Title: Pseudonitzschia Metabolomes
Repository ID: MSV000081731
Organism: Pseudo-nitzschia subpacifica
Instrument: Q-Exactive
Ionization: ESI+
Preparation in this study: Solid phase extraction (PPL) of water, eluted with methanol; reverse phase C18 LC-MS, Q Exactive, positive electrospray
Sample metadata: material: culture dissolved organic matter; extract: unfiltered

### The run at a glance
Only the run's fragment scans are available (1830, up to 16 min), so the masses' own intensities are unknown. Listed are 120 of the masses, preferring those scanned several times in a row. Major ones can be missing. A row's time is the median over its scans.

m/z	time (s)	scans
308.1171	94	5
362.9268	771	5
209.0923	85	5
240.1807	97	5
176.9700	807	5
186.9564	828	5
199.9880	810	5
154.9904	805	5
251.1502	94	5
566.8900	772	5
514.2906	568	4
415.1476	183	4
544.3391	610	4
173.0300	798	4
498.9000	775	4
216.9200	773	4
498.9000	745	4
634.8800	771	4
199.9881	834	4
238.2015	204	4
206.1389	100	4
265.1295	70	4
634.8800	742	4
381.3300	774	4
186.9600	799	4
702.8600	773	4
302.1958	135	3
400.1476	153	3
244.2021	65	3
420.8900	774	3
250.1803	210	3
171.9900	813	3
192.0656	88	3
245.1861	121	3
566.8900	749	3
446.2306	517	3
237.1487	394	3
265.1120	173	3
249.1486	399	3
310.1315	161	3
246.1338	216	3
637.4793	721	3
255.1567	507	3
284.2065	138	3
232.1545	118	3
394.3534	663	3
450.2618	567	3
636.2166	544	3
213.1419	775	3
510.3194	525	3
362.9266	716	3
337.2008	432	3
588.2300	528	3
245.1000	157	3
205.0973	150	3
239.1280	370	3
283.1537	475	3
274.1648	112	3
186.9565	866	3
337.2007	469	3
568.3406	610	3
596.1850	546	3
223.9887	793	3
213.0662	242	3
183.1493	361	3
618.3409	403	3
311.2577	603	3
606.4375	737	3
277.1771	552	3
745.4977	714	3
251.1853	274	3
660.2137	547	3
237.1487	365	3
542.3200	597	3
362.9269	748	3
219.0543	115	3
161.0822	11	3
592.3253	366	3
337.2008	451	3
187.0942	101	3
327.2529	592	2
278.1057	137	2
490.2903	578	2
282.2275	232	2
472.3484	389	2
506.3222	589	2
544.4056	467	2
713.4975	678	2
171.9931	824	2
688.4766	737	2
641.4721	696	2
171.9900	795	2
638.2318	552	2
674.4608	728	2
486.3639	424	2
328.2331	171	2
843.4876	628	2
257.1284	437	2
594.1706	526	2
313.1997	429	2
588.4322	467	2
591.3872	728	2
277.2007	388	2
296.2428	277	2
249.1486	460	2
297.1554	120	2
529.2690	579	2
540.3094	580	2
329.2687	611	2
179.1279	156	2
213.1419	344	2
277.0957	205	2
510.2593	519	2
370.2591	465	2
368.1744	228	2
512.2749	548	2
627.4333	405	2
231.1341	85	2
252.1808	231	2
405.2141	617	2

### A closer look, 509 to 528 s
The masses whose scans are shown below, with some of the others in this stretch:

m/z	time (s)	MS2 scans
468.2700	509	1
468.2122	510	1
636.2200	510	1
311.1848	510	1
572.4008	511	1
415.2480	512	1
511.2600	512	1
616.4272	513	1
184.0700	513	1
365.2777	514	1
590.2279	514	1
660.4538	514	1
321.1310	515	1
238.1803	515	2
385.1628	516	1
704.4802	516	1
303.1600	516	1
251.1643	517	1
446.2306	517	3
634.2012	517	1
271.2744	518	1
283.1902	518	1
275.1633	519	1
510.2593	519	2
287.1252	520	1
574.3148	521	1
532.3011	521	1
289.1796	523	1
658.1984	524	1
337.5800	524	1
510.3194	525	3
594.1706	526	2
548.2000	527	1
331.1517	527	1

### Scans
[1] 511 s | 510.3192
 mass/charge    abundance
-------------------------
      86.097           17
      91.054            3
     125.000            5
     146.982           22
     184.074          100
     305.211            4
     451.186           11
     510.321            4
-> Ion C24H49NO8P+, likely [M+H]+ of C24H48NO8P; structure open. Likely class: Glycerophospholipids.
Peaks:
86.097 = C5H12N+
125.000 = C2H6O4P+
184.074 = C5H15NO4P+
510.321 = precursor

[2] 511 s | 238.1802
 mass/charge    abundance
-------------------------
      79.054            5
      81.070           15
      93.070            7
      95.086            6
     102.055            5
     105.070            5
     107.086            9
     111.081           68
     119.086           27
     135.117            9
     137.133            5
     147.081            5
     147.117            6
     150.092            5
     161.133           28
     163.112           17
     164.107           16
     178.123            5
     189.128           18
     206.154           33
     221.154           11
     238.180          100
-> Ion formula C14H24NO2+; adduct and structure open.
Peaks:
79.054 = C6H7+ (C8H17NO2 lost)
81.070 = C6H9+ (C8H15NO2 lost)
93.070 = C7H9+ (C7H15NO2 lost)
95.086 = C7H11+ (C7H13NO2 lost)
102.055 = C4H8NO2+ (C10H16 lost)
105.070 = C8H9+ (C6H15NO2 lost)
107.086 = C8H11+ (C6H13NO2 lost)
111.081 = C7H11O+ (C7H13NO lost)
119.086 = C9H11+ (C5H13NO2 lost)
135.117 = C10H15+ (C4H9NO2 lost)
137.133 = C10H17+ (C4H7NO2 lost)
147.117 = C11H15+ (C3H9NO2 lost)
150.092 = C9H12NO+ (C5H12O lost)
161.133 = C12H17+ (C2H7NO2 lost)
163.112 = C11H15O+ (C3H9NO lost)
164.107 = C10H14NO+ (C4H10O lost)
178.123 = C11H16NO+ (C3H8O lost)
189.128 = C13H17O+
206.154 = C13H20NO+ (CH4O lost)
221.154 = C14H21O2+ (NH3 lost)
238.180 = precursor

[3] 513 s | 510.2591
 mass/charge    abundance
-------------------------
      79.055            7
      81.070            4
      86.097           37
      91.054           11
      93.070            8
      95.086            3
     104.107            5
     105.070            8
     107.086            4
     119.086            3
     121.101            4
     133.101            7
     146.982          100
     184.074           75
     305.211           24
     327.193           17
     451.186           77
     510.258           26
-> Tentative composition C24H42NNaO7P+. Another ion of the same compound would help confirm this.
Peaks:
79.055 = C6H7+
81.070 = C6H9+
86.097 = C5H12N+
91.054 = C7H7+
93.070 = C7H9+
104.107 = C5H14NO+
105.070 = C8H9+
133.101 = C10H13+
146.982 = C2H5NaO4P+
305.211 = C19H29O3+
451.186 = C21H33NaO7P+ (C3H9N lost)
510.258 = precursor

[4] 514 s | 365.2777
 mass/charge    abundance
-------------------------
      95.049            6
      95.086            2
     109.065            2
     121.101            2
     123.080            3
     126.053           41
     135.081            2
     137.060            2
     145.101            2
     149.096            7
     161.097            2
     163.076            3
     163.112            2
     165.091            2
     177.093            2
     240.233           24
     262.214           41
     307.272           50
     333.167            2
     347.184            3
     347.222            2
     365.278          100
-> [M+Na]+ of C19H38N2O3; probably Lauramidopropyl betaine, CCCCCCCCCCCC(=O)NCCC[N+](C)(C)CC(=O)[O-] or a near isomer. Likely class: Carboxylic acids and derivatives.
Peaks:
95.049 = C6H7O+
95.086 = C7H11+
109.065 = C7H9O+
121.101 = C9H13+
123.080 = C8H11O+
126.053 = C4H9NNaO2+
135.081 = C9H11O+
137.060 = C8H9O2+
145.101 = C11H13+
149.096 = C10H13O+
161.097 = C11H13O+
163.076 = C10H11O2+
163.112 = C11H15O+
165.091 = C10H13O2+
240.233 = C15H30NO+ (C4H8NNaO2 lost)
262.214 = C15H29NNaO+ (C4H9NO2 lost)
307.272 = C17H36N2NaO+ (C2H2O2 lost)
365.278 = precursor

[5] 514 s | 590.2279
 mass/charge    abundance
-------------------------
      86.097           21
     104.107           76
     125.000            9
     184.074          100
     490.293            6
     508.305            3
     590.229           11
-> Tentative composition C24H48BrNO8P+. What was isolated is the M+2 isotope of that ion.

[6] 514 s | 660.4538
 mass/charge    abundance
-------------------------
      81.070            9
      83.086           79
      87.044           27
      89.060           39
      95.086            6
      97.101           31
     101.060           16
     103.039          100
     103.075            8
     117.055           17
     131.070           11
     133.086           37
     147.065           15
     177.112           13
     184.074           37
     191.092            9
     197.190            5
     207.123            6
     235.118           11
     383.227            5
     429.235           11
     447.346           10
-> Tentative formulas, best first: C31H66NO13+ 0.29. Fragments with one fitting formula: 147.065 C6H11O4+, 133.086 C6H13O3+, 131.070 C6H11O3+, 117.055 C5H9O3+, 103.075 C5H11O2+, 103.039 C4H7O3+, 101.060 C5H9O2+, 97.101 C7H13+, 95.086 C7H11+, 89.060 C4H9O2+, 87.044 C4H7O2+, 83.086 C6H11+, 81.070 C6H9+.

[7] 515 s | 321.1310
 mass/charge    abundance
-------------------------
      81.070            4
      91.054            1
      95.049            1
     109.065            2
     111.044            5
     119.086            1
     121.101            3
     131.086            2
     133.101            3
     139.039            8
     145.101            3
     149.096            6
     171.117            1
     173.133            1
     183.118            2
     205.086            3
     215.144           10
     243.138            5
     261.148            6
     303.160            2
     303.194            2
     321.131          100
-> Ion C15H22NaO6+, likely [M+Na]+ of C15H22O6; structure open.
Peaks:
81.070 = C6H9+
91.054 = C7H7+
95.049 = C6H7O+
109.065 = C7H9O+
111.044 = C6H7O2+
119.086 = C9H11+
121.101 = C9H13+
131.086 = C10H11+ (C5H11NaO6 lost)
133.101 = C10H13+ (C5H9NaO6 lost)
139.039 = C7H7O3+ (C8H15NaO3 lost)
145.101 = C11H13+ (C4H9NaO6 lost)
149.096 = C10H13O+ (C5H9NaO5 lost)
171.117 = C13H15+
173.133 = C13H17+ (C2H5NaO6 lost)
183.118 = C14H15+
205.086 = C12H13O3+
321.131 = precursor

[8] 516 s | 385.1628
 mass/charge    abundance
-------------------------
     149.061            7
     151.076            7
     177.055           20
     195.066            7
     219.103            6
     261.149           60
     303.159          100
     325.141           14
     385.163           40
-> Ion C20H26NaO6+, likely [M+Na]+ of C20H26O6; structure open.
Peaks:
149.061 = C9H9O2+
151.076 = C9H11O2+
177.055 = C10H9O3+
195.066 = C10H11O4+ (C10H15NaO2 lost)
219.103 = C13H15O3+ (C7H11NaO3 lost)
261.149 = C16H21O3+ (C4H5NaO3 lost)
303.159 = C18H23O4+ (C2H3NaO2 lost)
325.141 = C18H22NaO4+ (C2H4O2 lost)
385.163 = precursor

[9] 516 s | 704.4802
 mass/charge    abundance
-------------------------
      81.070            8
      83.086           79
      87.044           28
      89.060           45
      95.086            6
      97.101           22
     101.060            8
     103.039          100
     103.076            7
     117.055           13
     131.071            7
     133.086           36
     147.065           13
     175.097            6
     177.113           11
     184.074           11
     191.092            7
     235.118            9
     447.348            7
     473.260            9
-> Fragments with one fitting formula: 147.065 C6H11O4+, 133.086 C6H13O3+, 131.071 C6H11O3+, 117.055 C5H9O3+, 103.076 C5H11O2+, 103.039 C4H7O3+, 101.060 C5H9O2+, 97.101 C7H13+, 95.086 C7H11+, 89.060 C4H9O2+, 87.044 C4H7O2+, 83.086 C6H11+, 81.070 C6H9+.

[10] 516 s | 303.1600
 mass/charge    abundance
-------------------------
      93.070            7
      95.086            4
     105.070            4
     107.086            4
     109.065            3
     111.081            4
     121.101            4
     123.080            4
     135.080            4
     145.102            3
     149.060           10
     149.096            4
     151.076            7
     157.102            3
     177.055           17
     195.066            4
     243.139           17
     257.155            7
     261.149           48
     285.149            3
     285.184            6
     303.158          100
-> Tentative formulas, best first: C18H23O4+ 0.88. If C18H23O4+: assigned ions: 285.149 C18H21O3+, 261.149 C16H21O3+, 243.139 C16H19O2+, 195.066 C10H11O4+, 177.055 C10H9O3+, 157.102 C12H13+, 151.076 C9H11O2+, 149.096 C10H13O+, 149.060 C9H9O2+, 145.102 C11H13+, 135.080 C9H11O+, 123.080 C8H11O+, 121.101 C9H13+, 111.081 C7H11O+, 109.065 C7H9O+, 107.086 C8H11+, 105.070 C8H9+, 95.086 C7H11+, 93.070 C7H9+. Precursor loses C2H2O to 261.149, CH2O2 to 257.155, C2H4O2 to 243.139.

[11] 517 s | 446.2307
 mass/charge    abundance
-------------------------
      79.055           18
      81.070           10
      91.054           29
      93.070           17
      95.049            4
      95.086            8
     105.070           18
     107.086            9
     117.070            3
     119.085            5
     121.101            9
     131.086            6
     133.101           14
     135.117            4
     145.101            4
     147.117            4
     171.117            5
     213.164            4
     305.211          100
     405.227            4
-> lysophosphatidylethanolamine; LPE 16:4; C21H36NO7P; [M+H]+.
Peaks:
79.055 = C6H7+
81.070 = C6H9+
91.054 = C7H7+
93.070 = C7H9+
95.086 = C7H11+
105.070 = C8H9+
107.086 = C8H11+
119.085 = C9H11+
121.101 = C9H13+
131.086 = C10H11+
133.101 = C10H13+
171.117 = C13H15+
213.164 = C16H21+
305.211 = C19H29O3+ (C2H8NO4P lost)

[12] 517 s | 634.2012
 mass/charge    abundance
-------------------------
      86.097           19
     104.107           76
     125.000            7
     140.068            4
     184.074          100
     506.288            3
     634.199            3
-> Tentative formulas, best first: C30H33N3NaO11+ 0.41. Fragments with one fitting formula: 104.107 C5H14NO+, 86.097 C5H12N+.

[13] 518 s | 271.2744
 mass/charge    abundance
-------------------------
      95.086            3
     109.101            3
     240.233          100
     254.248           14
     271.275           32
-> Tentatively N-[3-(methylamino)propyl]dodecanamide, CCCCCCCCCCCC(=O)NCCCNC or a related isomer (C16H34N2O, [M+H]+).
Peaks:
240.233 = C15H30NO+ (CH5N lost)
254.248 = C16H32NO+ (NH3 lost)
271.275 = precursor

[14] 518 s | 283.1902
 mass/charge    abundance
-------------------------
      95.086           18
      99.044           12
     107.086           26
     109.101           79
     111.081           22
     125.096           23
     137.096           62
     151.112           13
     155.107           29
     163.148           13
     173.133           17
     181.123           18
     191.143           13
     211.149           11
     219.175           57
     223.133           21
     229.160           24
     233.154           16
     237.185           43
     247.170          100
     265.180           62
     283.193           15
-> Ion formula C16H27O4+; adduct and structure open.
Peaks:
95.086 = C7H11+ (C9H16O4 lost)
99.044 = C5H7O2+ (C11H20O2 lost)
107.086 = C8H11+ (C8H16O4 lost)
109.101 = C8H13+ (C8H14O4 lost)
111.081 = C7H11O+ (C9H16O3 lost)
125.096 = C8H13O+ (C8H14O3 lost)
137.096 = C9H13O+ (C7H14O3 lost)
151.112 = C10H15O+ (C6H12O3 lost)
155.107 = C9H15O2+ (C7H12O2 lost)
163.148 = C12H19+ (C4H8O4 lost)
173.133 = C13H17+
181.123 = C11H17O2+ (C5H10O2 lost)
191.143 = C13H19O+ (C3H8O3 lost)
211.149 = C16H19+
219.175 = C15H23O+ (CH2O2 + H2O lost)
223.133 = C13H19O3+ (C3H8O lost)
229.160 = C16H21O+ (3 H2O lost)
233.154 = C15H21O2+
237.185 = C15H25O2+ (CH2O2 lost)
247.170 = C16H23O2+ (2 H2O lost)
265.180 = C16H25O3+ (H2O lost)
283.193 = precursor

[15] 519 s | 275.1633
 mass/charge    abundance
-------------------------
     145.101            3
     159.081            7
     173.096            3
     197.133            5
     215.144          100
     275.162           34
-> Ion formula C17H23O3+; adduct and structure open.
Peaks:
159.081 = C11H11O+ (C6H12O2 lost)
197.133 = C15H17+ (C2H6O3 lost)
215.144 = C15H19O+ (C2H4O2 lost)
275.162 = precursor

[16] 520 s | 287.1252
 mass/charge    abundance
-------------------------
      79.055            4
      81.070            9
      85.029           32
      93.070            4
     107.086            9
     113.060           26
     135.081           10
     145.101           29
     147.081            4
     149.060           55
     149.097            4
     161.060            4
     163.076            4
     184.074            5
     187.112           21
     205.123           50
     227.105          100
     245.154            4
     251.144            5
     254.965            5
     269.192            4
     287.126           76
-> Ion formula C15H20NaO4+; adduct and structure open. Another ion of the same compound would help confirm this.
Peaks:
79.055 = C6H7+
81.070 = C6H9+
85.029 = C4H5O2+
107.086 = C8H11+ (C7H9NaO4 lost)
113.060 = C6H9O2+ (C9H11NaO2 lost)
135.081 = C9H11O+ (C6H9NaO3 lost)
145.101 = C11H13+ (C4H7NaO4 lost)
147.081 = C10H11O+ (C5H9NaO3 lost)
149.060 = C9H9O2+ (C6H11NaO2 lost)
161.060 = C10H9O2+ (C5H11NaO2 lost)
187.112 = C13H15O+ (C2H5NaO3 lost)
205.123 = C13H17O2+ (C2H3NaO2 lost)
227.105 = C13H16NaO2+ (C2H4O2 lost)
287.126 = precursor

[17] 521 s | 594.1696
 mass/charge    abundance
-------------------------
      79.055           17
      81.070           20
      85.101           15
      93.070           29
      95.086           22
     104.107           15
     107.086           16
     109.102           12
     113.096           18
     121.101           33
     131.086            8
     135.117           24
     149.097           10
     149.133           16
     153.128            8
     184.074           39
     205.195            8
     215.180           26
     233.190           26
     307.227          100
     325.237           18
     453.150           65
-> Precursor loses C2H8NO4P to 453.150. Fragments with one fitting formula: 153.128 C10H17O+, 149.133 C11H17+, 149.097 C10H13O+, 135.117 C10H15+, 131.086 C10H11+, 121.101 C9H13+, 113.096 C7H13O+, 109.102 C8H13+, 107.086 C8H11+, 104.107 C5H14NO+, 95.086 C7H11+, 93.070 C7H9+, 85.101 C6H13+, 81.070 C6H9+, 79.055 C6H7+.

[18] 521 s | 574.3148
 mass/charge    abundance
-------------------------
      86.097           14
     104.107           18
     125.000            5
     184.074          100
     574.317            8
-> Ion formula C28H49NO9P+; adduct and structure open.
Peaks:
86.097 = C5H12N+
104.107 = C5H14NO+
125.000 = C2H6O4P+
184.074 = C5H15NO4P+
574.317 = precursor

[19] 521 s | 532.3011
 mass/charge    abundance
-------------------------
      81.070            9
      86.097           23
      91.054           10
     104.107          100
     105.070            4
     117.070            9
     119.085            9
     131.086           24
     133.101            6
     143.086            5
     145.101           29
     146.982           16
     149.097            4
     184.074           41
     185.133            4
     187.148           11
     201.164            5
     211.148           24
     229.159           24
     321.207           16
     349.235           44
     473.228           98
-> Elutes with scan 1, and together they fit one molecule, C24H48NO8P, as [M+H]+ there and [M+Na]+ here. So this ion is probably C24H48NNaO8P+.
Peaks:
81.070 = C6H9+
86.097 = C5H12N+
91.054 = C7H7+
104.107 = C5H14NO+
105.070 = C8H9+
117.070 = C9H9+
119.085 = C9H11+
131.086 = C10H11+
133.101 = C10H13+
143.086 = C11H11+
145.101 = C11H13+
146.982 = C2H5NaO4P+
185.133 = C14H17+
187.148 = C14H19+
201.164 = C15H21+
211.148 = C16H19+
229.159 = C16H21O+
349.235 = C19H34NaO4+ (C5H14NO4P lost)
473.228 = C21H39NaO8P+ (C3H9N lost)

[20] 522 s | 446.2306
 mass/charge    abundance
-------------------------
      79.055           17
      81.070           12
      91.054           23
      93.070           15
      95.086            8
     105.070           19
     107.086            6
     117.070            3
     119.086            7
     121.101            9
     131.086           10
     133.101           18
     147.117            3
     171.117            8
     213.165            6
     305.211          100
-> Level 3: LPE 16:4 | C21H36NO7P | [M+H]+.
Peaks:
79.055 = C6H7+
81.070 = C6H9+
91.054 = C7H7+
93.070 = C7H9+
95.086 = C7H11+
105.070 = C8H9+
107.086 = C8H11+
119.086 = C9H11+
121.101 = C9H13+
131.086 = C10H11+
133.101 = C10H13+
171.117 = C13H15+
213.165 = C16H21+
305.211 = C19H29O3+ (C2H8NO4P lost)

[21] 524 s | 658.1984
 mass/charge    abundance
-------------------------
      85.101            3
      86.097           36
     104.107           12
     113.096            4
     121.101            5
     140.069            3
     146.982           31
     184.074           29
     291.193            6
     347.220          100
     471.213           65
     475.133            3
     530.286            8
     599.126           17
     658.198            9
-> Precursor loses C3H9N to 599.126. Fragments with one fitting formula: 104.107 C5H14NO+, 86.097 C5H12N+.

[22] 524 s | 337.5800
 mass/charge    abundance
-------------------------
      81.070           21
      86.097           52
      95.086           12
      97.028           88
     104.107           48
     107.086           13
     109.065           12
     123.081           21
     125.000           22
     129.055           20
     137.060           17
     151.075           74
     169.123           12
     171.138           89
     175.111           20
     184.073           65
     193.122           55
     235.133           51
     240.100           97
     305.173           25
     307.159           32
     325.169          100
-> Fragments with one fitting formula: 137.060 C8H9O2+, 129.055 C6H9O3+, 123.081 C8H11O+, 109.065 C7H9O+, 107.086 C8H11+, 104.107 C5H14NO+, 97.028 C5H5O2+, 95.086 C7H11+, 86.097 C5H12N+, 81.070 C6H9+.

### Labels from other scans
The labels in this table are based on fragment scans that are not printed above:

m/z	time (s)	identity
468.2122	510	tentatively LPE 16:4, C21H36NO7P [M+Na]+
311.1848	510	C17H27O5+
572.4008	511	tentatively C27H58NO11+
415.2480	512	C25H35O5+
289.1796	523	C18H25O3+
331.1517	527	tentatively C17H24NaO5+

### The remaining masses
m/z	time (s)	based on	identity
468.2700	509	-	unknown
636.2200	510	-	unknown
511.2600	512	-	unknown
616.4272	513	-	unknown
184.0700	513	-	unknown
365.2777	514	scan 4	likely Lauramidopropyl betaine or an isomer, C19H38N2O3 [M+Na]+, usually a lab contaminant
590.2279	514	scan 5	perhaps an isotope peak of C24H48BrNO8P+
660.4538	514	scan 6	unknown
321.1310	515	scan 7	probably C15H22O6 [M+Na]+
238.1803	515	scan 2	C14H24NO2+
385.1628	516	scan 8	probably C20H26O6 [M+Na]+
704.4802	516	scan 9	unknown
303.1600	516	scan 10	unknown
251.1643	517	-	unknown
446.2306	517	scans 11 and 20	LPE 16:4, C21H36NO7P [M+H]+
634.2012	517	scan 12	unknown
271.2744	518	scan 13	tentatively N-[3-(methylamino)propyl]dodecanamide or an isomer, C16H34N2O [M+H]+, usually a lab contaminant
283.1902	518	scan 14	C16H27O4+
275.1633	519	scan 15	C17H23O3+
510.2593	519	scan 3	tentatively C24H42NNaO7P+
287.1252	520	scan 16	probably C15H20NaO4+
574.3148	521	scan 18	C28H49NO9P+
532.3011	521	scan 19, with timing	probably [M+Na]+ of the molecule that gives 510.3194 (C24H48NO8P)
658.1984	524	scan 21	unknown
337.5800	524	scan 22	unknown
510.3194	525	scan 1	probably C24H48NO8P [M+H]+
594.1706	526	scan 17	unknown
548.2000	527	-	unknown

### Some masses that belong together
- At 525 s, 2 masses probably come from one molecule, C24H48NO8P: 510.3194 [M+H]+ and 532.3011 [M+Na]+.